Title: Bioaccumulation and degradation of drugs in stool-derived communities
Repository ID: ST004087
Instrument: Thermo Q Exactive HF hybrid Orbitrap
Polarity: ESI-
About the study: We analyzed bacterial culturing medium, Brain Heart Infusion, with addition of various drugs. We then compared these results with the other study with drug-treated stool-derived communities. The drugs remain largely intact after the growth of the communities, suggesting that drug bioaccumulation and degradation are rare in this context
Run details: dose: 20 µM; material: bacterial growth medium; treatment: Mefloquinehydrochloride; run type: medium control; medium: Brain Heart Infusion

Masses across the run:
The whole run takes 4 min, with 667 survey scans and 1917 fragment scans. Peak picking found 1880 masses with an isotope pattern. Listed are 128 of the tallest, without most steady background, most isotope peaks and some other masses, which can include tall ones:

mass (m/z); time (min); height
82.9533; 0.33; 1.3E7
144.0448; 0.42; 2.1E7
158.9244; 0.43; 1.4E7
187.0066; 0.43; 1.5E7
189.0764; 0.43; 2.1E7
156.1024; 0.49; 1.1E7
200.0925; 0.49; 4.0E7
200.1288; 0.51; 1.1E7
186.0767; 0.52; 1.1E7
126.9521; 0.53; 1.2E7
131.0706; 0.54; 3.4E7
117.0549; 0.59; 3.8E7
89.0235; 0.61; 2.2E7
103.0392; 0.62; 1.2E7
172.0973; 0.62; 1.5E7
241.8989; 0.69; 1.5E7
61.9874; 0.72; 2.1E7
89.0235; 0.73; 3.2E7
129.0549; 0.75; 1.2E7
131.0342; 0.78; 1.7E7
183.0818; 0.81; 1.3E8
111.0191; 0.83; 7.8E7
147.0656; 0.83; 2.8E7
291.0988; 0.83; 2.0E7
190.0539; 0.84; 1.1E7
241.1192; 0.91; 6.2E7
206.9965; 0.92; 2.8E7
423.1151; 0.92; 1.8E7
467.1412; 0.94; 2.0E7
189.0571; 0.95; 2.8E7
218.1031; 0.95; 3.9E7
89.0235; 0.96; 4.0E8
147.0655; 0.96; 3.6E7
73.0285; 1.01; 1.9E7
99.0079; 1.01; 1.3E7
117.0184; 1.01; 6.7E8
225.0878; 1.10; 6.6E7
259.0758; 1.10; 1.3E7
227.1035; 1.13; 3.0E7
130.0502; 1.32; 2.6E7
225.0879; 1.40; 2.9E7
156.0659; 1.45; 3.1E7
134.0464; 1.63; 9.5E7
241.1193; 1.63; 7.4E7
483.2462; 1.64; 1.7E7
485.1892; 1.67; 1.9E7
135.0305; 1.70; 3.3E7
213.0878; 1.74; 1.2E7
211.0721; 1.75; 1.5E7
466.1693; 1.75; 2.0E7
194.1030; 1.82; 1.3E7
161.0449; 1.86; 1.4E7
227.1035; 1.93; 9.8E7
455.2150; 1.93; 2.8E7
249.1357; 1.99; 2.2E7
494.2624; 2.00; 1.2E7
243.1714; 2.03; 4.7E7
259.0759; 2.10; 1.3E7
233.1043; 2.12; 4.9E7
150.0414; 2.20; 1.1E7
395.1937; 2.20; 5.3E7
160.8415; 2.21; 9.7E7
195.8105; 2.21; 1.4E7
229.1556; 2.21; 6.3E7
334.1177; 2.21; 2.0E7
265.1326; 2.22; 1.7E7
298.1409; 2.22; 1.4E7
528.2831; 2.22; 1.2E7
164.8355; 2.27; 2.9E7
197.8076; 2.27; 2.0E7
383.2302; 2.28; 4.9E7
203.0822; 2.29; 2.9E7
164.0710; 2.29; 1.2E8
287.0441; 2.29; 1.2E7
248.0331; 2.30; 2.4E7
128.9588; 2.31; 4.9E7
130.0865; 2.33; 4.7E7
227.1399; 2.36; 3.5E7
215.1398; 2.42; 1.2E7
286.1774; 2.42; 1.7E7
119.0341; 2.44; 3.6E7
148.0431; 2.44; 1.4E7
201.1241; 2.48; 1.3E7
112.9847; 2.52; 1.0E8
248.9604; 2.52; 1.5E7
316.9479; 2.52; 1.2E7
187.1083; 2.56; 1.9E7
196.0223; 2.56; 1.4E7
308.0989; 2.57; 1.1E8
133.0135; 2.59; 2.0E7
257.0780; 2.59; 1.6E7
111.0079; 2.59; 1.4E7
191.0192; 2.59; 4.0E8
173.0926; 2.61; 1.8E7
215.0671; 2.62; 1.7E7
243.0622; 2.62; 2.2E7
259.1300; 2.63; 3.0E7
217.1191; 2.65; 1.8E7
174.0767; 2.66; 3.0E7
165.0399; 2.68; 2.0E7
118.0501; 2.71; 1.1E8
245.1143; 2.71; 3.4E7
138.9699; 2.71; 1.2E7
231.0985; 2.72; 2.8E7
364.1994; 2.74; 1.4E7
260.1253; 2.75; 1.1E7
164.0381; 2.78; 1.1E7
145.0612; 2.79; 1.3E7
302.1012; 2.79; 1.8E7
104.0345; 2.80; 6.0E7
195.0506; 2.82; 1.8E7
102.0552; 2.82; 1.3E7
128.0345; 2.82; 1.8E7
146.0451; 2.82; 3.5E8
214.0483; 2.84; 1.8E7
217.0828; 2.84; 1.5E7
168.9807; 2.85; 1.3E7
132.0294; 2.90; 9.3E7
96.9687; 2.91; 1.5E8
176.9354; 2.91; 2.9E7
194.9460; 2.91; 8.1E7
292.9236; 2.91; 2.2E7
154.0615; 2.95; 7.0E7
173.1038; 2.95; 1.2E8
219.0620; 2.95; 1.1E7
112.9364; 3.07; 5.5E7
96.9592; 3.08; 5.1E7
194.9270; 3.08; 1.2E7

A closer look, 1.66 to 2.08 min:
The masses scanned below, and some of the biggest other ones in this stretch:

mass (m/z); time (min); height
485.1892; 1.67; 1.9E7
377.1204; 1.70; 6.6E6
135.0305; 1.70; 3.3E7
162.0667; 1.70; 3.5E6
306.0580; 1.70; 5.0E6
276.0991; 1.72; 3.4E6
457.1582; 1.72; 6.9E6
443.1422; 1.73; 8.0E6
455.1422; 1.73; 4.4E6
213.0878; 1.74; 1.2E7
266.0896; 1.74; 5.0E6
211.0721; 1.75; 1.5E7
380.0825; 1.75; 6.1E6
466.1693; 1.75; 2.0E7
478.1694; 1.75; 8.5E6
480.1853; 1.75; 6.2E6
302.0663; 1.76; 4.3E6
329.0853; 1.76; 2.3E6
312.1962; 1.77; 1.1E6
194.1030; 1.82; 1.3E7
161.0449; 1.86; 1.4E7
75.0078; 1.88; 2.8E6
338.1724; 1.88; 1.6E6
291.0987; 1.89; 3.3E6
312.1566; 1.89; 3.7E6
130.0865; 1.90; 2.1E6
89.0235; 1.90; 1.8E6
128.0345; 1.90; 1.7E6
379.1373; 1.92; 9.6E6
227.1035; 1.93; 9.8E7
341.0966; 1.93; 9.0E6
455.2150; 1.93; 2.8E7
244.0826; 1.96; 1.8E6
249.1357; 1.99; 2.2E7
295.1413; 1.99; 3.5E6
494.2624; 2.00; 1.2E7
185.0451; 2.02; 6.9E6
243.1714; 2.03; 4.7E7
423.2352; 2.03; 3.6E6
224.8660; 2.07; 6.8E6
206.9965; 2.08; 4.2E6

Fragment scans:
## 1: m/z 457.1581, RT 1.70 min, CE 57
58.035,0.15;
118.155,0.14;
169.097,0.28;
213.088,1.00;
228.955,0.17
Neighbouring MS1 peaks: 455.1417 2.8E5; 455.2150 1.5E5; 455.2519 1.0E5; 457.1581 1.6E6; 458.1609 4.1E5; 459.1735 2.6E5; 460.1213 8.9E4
Formula candidates: C21H30O9P- 0.11. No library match.

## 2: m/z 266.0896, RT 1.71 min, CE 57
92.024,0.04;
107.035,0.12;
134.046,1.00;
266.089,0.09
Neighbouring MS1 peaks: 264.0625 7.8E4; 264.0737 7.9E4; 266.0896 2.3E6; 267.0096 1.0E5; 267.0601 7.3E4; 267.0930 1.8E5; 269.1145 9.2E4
[M-H]- of C10H13N5O4, probably Adenosine, Nc1ncnc2c1ncn2C1OC(CO)C(O)C1O. Estimated probability 0.78.
Possible structures for C10H13N5O4 [M-H]- (probability): Adenosine, Nc1ncnc2c1ncn2C1OC(CO)C(O)C1O 78%; something else 22%
Annotated peaks: 266.089: C10H12N5O4- (precursor); 134.046: C5H4N5- deprotonated adenine; 92.024: C4H2N3- loss of C6H10N2O4

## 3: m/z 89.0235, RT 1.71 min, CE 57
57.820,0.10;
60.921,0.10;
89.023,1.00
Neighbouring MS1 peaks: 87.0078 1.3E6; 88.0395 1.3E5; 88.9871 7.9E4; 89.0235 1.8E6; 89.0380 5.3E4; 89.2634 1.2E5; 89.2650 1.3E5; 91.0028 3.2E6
Ion formula C3H5O3-; adduct and structure open. This scan alone may not settle the call.

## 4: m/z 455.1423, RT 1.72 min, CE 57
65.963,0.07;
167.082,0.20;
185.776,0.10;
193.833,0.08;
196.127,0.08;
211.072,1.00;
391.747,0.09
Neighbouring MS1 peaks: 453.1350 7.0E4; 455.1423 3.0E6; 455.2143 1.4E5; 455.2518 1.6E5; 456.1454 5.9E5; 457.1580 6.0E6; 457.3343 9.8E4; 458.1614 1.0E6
Formula: undetermined. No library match.

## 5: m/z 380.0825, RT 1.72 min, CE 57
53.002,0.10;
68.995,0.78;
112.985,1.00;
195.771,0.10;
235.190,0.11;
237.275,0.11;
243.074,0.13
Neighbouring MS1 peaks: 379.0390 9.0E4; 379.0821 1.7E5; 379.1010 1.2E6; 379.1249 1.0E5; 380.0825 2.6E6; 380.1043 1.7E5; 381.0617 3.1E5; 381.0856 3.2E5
Appears at about the same time as scan 2, and together they fit one molecule, C10H13N5O4, as [M-H]- there and [M+CF3COO]- here. [M+CF3COO]- of C10H13N5O4, probably Adenosine, Nc1ncnc2c1ncn2C1OC(CO)C(O)C1O. This ion alone may not settle the call. Estimated probability 0.73.
Annotated peaks: 112.985: C2F3O2-; 68.995: CF3-; 53.002: C3HO-

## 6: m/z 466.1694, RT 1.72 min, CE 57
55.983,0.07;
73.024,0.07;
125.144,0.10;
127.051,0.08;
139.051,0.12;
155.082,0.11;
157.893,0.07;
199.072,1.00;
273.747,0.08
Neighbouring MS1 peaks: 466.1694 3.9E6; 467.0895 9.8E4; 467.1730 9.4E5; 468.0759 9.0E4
Formula candidates: C15H33NO13P- 0.18. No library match.

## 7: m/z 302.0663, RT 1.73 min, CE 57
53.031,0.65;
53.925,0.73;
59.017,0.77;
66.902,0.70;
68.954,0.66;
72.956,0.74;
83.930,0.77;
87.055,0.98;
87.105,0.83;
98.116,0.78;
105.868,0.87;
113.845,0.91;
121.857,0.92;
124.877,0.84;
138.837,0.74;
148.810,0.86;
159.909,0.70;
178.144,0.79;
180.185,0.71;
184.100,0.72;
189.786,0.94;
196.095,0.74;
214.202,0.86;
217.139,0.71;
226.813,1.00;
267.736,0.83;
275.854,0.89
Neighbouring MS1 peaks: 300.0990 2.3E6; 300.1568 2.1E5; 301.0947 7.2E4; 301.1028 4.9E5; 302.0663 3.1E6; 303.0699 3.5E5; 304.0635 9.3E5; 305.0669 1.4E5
Elutes with scan 2, and together they fit one molecule, C10H13N5O4, as [M-H]- there and [M+Cl]- here. That would make the ion C10H13ClN5O4-.

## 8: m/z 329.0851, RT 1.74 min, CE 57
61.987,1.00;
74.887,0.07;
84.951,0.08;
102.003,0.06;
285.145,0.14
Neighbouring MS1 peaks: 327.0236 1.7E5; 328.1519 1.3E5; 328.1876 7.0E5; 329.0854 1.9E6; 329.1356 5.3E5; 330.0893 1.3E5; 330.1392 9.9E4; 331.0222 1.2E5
Elutes with scan 2, and together they fit one molecule, C10H13N5O4, as [M-H]- there and [M+NO3]- here. Going by this scan only: Formula candidates: C13H12F3N4O3- 0.12. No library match.

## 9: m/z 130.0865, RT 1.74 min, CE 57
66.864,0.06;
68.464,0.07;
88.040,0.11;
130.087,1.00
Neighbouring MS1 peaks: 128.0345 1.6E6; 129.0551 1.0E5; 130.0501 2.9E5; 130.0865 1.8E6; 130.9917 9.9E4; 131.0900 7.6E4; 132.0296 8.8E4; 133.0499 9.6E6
Ion formula C6H12NO2-; adduct and structure open. This scan alone may not settle the call.

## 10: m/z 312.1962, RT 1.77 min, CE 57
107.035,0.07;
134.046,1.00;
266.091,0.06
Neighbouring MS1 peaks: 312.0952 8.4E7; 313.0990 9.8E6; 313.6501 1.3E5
Formula candidates: C12H30N3O4S- 0.35. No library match. The spectrum may be mixed.

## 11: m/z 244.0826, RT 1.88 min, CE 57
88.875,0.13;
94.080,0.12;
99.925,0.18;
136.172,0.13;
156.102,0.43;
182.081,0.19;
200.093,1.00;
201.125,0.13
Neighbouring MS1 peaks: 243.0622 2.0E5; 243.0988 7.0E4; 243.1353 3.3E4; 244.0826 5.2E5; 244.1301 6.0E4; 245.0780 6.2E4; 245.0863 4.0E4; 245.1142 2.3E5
Likely formula C10H15NO6 ([M-H]-, ion C10H14NO6-). Estimated probability 0.97. Likely class: Carboxylic acids and derivatives.
Annotated peaks: 200.093: C9H14NO4- loss of CO2; 182.081: C9H12NO3- loss of CH2O3; 156.102: C8H14NO2- loss of C2O4

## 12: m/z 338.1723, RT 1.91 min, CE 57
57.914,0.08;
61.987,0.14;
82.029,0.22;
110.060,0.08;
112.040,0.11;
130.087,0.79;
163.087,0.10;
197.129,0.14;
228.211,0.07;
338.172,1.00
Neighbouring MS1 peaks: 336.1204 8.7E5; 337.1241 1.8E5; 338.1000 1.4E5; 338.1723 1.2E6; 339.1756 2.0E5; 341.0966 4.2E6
Ion formula C16H24N3O5-; adduct and structure open. Estimated probability 0.94.
Annotated peaks: 338.172: C16H24N3O5- (precursor); 197.129: C10H17N2O2- loss of C6H7NO3; 163.087: C9H11N2O- loss of C7H13NO4; 130.087: C6H12NO2-; 112.040: C5H6NO2-; 110.060: C6H8NO-; 82.029: C4H4NO-

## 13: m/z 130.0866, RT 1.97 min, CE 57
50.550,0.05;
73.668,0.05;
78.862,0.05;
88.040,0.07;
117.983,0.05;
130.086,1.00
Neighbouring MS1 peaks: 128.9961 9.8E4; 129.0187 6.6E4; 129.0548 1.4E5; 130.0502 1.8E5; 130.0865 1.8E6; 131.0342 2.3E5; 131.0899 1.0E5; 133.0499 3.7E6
Ion formula C6H12NO2-; adduct and structure open. This scan alone may not settle the call.

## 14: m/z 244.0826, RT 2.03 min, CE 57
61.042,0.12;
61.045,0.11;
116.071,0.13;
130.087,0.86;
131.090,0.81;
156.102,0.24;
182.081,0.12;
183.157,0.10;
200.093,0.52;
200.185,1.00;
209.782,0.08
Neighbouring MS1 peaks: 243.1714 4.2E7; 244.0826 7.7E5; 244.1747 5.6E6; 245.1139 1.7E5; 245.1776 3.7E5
Likely formula C10H15NO6 ([M-H]-, ion C10H14NO6-). The spectrum may be mixed.

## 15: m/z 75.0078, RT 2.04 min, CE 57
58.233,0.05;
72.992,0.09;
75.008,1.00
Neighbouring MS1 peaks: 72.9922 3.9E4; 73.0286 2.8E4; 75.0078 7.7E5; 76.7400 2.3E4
Ion formula C2H3O3-; adduct and structure open. This scan alone may not settle the call.

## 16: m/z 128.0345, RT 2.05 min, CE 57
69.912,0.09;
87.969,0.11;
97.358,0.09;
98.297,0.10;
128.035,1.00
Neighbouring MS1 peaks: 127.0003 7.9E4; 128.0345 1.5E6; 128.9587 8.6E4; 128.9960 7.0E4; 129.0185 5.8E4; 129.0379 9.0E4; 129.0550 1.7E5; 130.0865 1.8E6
Ion formula C5H6NO3-; adduct and structure open. This scan alone may not settle the call.

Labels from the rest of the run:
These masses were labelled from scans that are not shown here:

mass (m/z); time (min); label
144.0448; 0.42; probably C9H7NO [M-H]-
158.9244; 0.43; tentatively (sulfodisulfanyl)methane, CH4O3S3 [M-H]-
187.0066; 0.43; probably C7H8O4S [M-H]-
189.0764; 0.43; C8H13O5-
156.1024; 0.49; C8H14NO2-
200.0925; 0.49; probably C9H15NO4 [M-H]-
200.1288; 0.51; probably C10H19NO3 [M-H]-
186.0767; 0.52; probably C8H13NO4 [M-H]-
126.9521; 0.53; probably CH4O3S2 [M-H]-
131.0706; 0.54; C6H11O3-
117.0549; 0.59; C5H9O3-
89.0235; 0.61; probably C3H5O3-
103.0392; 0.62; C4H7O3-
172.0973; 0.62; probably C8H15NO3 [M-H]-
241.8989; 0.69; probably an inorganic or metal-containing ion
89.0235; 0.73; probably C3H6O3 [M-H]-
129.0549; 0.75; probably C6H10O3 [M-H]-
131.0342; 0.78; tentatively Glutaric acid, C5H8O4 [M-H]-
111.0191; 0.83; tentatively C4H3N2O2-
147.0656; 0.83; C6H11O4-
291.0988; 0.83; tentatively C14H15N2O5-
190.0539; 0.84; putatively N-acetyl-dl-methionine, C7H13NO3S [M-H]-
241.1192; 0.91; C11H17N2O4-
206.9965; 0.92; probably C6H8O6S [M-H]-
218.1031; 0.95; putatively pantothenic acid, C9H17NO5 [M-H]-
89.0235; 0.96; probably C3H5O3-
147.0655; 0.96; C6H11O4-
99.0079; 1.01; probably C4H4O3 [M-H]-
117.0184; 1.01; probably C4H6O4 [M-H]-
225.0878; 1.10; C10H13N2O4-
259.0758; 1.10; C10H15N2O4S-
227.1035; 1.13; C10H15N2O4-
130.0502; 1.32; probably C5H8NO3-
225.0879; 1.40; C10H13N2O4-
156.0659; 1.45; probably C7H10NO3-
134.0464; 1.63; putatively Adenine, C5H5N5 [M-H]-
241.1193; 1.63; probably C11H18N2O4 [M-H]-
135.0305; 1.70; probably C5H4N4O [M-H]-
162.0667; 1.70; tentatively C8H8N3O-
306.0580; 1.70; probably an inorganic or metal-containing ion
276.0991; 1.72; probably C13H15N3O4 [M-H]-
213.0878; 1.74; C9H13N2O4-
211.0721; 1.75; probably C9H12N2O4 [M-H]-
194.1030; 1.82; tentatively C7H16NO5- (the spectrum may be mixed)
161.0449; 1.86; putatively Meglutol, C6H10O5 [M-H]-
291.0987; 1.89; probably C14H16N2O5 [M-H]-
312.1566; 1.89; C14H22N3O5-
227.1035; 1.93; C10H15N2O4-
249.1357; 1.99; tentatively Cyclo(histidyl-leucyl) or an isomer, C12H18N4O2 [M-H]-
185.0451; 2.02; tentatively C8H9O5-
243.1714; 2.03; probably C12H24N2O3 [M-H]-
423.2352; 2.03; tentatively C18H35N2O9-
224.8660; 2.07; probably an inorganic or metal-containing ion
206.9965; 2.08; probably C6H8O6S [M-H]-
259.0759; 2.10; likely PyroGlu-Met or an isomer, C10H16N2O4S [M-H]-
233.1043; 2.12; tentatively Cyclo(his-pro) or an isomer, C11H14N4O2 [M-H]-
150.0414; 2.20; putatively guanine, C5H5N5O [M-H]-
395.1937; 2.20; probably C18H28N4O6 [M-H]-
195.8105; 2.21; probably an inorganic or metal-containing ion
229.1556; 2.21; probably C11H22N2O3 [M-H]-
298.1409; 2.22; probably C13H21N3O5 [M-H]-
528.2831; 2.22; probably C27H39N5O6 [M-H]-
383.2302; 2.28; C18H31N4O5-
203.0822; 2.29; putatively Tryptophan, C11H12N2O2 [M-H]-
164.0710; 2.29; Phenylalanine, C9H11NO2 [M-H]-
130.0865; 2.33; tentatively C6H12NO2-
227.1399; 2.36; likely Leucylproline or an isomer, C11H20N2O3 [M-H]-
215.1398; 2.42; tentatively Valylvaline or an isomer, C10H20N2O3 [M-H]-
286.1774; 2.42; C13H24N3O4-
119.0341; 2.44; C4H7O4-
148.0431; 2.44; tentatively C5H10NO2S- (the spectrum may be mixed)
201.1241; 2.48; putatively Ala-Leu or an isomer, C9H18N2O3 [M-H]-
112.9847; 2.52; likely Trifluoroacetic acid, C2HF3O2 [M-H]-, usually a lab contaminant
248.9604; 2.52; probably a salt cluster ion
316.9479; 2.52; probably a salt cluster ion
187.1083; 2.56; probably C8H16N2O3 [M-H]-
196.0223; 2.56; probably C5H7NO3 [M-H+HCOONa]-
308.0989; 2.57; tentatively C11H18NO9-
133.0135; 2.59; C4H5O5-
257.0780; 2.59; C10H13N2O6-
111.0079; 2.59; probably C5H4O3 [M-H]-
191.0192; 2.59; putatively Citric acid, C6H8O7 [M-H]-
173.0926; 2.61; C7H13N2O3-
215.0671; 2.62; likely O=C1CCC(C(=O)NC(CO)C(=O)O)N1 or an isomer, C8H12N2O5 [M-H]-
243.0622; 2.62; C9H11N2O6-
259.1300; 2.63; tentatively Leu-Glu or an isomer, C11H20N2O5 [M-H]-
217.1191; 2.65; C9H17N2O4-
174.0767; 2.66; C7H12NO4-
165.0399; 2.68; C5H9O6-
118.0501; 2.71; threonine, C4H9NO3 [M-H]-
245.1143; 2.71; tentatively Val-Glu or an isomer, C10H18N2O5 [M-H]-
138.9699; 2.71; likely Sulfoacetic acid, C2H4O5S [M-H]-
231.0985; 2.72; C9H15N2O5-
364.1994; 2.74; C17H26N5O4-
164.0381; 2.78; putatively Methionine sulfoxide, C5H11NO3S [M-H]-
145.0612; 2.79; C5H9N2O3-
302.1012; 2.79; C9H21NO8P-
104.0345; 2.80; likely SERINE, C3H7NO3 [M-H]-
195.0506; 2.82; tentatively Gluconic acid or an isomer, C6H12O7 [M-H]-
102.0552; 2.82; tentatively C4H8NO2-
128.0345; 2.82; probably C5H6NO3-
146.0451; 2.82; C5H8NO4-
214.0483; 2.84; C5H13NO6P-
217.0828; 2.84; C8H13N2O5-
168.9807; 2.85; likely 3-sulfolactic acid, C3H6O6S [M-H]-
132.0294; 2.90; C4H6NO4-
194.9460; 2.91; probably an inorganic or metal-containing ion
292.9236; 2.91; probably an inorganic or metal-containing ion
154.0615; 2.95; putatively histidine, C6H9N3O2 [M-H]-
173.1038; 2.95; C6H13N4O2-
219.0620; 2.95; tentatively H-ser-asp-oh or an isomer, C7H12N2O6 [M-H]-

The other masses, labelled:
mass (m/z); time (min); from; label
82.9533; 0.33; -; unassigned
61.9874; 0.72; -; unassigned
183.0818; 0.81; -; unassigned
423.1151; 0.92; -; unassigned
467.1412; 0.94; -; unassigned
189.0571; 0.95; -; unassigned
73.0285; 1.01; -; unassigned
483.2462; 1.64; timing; probably [2M-H]- of the molecule that gives 241.1193 (C11H18N2O4)
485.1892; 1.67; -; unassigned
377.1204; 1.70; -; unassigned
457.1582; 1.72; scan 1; unassigned
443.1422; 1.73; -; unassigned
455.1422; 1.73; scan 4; unassigned
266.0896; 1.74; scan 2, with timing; probably [M-H]- of the molecule that gives 380.0825 (likely Adenosine)
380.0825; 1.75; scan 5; likely Adenosine, C10H13N5O4 [M+CF3COO]-
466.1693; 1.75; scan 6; unassigned
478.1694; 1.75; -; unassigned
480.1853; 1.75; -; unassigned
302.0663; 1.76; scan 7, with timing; probably [M+Cl]- of the molecule that gives 380.0825 (likely Adenosine)
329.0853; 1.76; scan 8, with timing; probably [M+NO3]- of the molecule that gives 380.0825 (likely Adenosine)
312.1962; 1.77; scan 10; unassigned
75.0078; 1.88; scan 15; probably C2H3O3-
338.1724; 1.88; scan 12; C16H24N3O5-
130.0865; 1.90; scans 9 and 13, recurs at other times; probably C6H12NO2- (perhaps background, or a peak's tail)
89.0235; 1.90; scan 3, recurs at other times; probably C3H5O3- (perhaps background, or a peak's tail)
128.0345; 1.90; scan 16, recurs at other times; probably C5H6NO3- (perhaps background, or a peak's tail)
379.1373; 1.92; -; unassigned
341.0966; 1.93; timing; probably [M+CF3COO]- of the molecule that gives 227.1035 (C10H16N2O4)
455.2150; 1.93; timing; probably [2M-H]- of the molecule that gives 227.1035 (C10H16N2O4)
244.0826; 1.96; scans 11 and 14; probably C10H15NO6 [M-H]-
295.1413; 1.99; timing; probably [M+HCOO]- of the molecule that gives 249.1357 (tentatively Cyclo(histidyl-leucyl) or an isomer)
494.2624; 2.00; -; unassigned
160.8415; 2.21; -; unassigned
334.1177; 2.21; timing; probably [M+Cl]- of the molecule that gives 298.1409 (C13H21N3O5)
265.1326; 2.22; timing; probably [M+Cl]- of the molecule that gives 229.1556 (C11H22N2O3)
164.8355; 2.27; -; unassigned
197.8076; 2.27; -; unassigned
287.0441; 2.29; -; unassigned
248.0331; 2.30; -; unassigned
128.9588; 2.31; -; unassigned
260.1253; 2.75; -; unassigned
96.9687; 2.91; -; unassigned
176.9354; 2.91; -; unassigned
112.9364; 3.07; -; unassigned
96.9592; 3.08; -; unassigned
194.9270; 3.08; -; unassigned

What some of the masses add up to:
- At 1.63 min, 2 masses probably come from one molecule, C11H18N2O4: 241.1193 [M-H]- and 483.2462 [2M-H]-.
- At 1.75 min, 4 masses probably come from one molecule, likely Adenosine (C10H13N5O4): 380.0825 [M+CF3COO]-, 266.0896 [M-H]-, 302.0663 [M+Cl]- and 329.0853 [M+NO3]-.
- At 1.93 min, 3 masses probably come from one molecule, C10H16N2O4: 227.1035 [M-H]-, 341.0966 [M+CF3COO]- and 455.2150 [2M-H]-.
- At 1.99 min, 2 masses probably come from one molecule, tentatively Cyclo(histidyl-leucyl) or an isomer (C12H18N4O2): 249.1357 [M-H]- and 295.1413 [M+HCOO]-.
- At 2.21 min, 2 masses probably come from one molecule, C11H22N2O3: 229.1556 [M-H]- and 265.1326 [M+Cl]-.
- At 2.22 min, 2 masses probably come from one molecule, C13H21N3O5: 298.1409 [M-H]- and 334.1177 [M+Cl]-.